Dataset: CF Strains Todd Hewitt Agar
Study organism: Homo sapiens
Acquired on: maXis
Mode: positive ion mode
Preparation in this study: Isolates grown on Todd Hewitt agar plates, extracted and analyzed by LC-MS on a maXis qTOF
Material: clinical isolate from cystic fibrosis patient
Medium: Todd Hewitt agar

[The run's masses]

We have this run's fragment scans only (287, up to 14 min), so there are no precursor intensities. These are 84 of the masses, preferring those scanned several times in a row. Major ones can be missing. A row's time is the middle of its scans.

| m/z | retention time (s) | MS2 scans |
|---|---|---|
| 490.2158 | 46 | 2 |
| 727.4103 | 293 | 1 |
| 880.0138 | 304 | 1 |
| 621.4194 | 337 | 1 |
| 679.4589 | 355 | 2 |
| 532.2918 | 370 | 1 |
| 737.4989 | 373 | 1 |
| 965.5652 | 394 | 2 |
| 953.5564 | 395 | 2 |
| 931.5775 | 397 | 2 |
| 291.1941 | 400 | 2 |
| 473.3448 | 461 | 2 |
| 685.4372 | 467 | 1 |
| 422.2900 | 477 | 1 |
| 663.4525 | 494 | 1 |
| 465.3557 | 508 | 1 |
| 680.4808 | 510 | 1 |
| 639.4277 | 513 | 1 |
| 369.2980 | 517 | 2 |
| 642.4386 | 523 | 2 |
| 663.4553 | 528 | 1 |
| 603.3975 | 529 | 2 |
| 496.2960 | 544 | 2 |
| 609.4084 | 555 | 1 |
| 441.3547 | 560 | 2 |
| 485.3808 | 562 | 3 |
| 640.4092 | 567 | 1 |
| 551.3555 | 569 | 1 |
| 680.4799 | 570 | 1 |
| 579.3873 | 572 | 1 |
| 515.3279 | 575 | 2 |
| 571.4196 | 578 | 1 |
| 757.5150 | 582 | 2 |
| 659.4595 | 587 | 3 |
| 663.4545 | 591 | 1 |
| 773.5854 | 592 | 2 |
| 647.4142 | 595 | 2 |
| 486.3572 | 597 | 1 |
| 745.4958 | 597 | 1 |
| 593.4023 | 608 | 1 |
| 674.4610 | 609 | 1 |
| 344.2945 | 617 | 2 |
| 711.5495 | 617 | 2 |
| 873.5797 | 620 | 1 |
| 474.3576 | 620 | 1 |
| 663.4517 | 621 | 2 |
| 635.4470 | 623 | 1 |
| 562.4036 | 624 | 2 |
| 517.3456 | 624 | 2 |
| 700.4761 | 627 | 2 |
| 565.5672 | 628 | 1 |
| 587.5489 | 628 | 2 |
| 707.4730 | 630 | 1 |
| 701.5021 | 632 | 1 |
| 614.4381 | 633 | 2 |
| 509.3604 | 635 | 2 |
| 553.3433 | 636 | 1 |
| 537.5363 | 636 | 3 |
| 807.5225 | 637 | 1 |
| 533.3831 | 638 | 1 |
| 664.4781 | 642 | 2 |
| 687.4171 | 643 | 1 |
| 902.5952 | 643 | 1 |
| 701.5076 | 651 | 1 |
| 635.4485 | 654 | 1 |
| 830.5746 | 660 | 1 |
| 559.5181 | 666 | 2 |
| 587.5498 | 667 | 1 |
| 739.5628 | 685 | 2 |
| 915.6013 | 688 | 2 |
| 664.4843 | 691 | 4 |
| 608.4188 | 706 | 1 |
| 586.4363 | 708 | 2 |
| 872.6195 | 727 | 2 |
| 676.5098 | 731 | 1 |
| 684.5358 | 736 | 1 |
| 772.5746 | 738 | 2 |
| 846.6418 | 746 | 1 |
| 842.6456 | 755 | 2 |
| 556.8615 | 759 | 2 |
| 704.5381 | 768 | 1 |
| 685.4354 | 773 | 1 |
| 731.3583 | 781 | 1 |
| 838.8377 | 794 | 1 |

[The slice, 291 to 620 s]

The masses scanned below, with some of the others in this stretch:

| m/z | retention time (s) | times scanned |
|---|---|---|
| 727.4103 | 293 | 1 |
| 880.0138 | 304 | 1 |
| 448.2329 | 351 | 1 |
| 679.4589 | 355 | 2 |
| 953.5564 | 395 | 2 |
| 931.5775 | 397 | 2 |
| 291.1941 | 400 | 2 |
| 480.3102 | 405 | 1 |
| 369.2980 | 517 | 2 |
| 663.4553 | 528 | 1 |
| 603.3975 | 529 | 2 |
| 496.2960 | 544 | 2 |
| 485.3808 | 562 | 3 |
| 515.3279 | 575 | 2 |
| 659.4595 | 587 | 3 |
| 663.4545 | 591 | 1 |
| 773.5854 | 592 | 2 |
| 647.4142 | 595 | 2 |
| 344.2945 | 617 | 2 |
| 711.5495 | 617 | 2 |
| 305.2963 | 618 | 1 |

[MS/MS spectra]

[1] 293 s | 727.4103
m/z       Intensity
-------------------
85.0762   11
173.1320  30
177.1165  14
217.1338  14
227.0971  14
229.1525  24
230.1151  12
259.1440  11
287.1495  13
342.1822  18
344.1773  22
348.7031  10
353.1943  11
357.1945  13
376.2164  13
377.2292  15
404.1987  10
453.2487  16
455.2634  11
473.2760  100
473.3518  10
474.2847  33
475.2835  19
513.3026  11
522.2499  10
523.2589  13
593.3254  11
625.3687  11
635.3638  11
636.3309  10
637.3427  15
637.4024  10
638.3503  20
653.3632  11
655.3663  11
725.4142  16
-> Fragments with one fitting formula: 173.1320 C13H17+, 85.0762 C4H9N2+.

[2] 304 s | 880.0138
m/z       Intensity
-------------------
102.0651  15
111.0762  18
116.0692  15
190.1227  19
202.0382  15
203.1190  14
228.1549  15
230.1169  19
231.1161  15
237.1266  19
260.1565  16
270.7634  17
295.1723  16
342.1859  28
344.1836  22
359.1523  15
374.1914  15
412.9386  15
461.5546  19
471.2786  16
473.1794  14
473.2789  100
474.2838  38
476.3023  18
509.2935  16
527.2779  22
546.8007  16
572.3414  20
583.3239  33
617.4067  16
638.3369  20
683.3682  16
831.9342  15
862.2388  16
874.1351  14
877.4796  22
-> Fragments with one fitting formula: 116.0692 C5H10NO2+, 102.0651 C3H8N3O+.

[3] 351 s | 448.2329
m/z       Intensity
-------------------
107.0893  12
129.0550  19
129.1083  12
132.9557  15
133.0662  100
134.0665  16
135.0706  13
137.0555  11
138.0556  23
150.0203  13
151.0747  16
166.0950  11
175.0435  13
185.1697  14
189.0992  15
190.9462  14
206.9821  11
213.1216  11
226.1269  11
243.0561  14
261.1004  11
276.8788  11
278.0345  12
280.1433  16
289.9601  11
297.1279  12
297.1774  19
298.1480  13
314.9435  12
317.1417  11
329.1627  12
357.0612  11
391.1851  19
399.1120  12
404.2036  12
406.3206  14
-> Ion formula probably C24H34NO7+. This ion alone may not settle the call.

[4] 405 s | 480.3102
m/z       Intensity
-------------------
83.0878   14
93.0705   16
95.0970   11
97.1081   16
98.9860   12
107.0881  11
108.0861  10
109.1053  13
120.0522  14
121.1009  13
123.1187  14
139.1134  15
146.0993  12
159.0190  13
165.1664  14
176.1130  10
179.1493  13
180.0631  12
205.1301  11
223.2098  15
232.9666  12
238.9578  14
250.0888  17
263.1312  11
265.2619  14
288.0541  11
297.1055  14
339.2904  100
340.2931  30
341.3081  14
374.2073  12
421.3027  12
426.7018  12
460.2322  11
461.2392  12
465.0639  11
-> [M+H]+ of LPE 18:1, C23H46NO7P (rule-based lipid annotation). Double-bond position and branching are not determined.
Assigned peaks: 339.2904 = C21H39O3+ | 159.0190 = C6H8O3P+ | 121.1009 = C9H13+ | 93.0705 = C7H9+

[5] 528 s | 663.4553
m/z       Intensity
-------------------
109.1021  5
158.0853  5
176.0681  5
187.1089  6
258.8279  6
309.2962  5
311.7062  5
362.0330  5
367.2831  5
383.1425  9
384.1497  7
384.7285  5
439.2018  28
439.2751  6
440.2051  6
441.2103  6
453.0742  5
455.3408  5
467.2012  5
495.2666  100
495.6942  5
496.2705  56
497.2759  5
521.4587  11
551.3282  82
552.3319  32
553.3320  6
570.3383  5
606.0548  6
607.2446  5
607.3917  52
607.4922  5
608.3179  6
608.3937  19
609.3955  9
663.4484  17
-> Tentative: Tris(2,4-di-tert-butylphenyl)phosphate (C42H63O4P, [M+H]+), c1(C(C)(C)C)ccc(OP(=O)(Oc2ccc(C(C)(C)C)cc2C(C)(C)C)Oc2ccc(C(C)(C)C)cc2C(C)(C)C)c(C(C)(C)C)c1, or a close isomer.
Assigned peaks: 663.4484 = precursor | 607.3917 = C38H56O4P+ | 551.3282 = C34H48O4P+ | 495.2666 = C30H40O4P+ | 439.2018 = C26H32O4P+ | 383.1425 = C22H24O4P+

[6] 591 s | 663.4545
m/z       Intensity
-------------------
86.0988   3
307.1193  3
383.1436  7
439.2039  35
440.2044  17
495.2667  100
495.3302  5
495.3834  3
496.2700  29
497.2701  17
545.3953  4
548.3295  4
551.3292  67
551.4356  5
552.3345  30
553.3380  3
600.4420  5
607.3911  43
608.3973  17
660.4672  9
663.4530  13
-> Putatively Tris(2,4-di-tert-butylphenyl)phosphate (C42H63O4P, [M+H]+): CC(C)(C)c1ccc(OP(=O)(Oc2ccc(C(C)(C)C)cc2C(C)(C)C)Oc2ccc(C(C)(C)C)cc2C(C)(C)C)c(C(C)(C)C)c1.
Assigned peaks: 663.4530 = precursor | 607.3911 = C38H56O4P+ | 551.3292 = C34H48O4P+ | 495.2667 = C30H40O4P+ | 439.2039 = C26H32O4P+

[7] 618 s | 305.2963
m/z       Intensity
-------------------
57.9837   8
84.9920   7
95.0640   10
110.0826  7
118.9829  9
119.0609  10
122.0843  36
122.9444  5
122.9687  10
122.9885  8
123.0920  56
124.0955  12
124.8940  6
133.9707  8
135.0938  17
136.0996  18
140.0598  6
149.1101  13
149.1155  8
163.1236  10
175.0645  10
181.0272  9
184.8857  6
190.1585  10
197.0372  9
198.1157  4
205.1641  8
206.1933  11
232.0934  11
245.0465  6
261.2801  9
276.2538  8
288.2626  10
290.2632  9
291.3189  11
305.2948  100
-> Ion formula probably C20H37N2+.

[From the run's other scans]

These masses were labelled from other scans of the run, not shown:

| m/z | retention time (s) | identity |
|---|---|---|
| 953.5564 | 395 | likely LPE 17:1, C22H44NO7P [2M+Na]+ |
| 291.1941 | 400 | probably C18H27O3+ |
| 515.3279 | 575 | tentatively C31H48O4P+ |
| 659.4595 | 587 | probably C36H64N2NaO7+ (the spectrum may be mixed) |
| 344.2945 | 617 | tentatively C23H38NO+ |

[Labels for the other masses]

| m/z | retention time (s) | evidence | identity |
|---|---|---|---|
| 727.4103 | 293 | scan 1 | unassigned |
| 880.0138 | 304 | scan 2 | unassigned |
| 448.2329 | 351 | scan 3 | tentatively C24H34NO7+ |
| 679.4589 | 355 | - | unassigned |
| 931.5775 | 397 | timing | probably [2M+H]+ of the molecule that gives 953.5564 (likely LPE 17:1) |
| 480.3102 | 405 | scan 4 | LPE 18:1, C23H46NO7P [M+H]+ |
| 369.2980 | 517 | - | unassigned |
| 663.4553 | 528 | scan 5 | tentatively Tris(2,4-di-tert-butylphenyl)phosphate or an isomer, C42H63O4P [M+H]+, usually a lab contaminant |
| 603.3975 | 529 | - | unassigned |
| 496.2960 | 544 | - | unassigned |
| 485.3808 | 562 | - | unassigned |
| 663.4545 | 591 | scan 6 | putatively Tris(2,4-di-tert-butylphenyl)phosphate, C42H63O4P [M+H]+, usually a lab contaminant |
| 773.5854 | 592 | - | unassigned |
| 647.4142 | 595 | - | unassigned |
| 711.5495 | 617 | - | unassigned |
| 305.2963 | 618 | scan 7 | tentatively C20H37N2+ |

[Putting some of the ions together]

- At 395 s, 2 masses probably come from one molecule, likely LPE 17:1 (C22H44NO7P): 953.5564 [2M+Na]+ and 931.5775 [2M+H]+.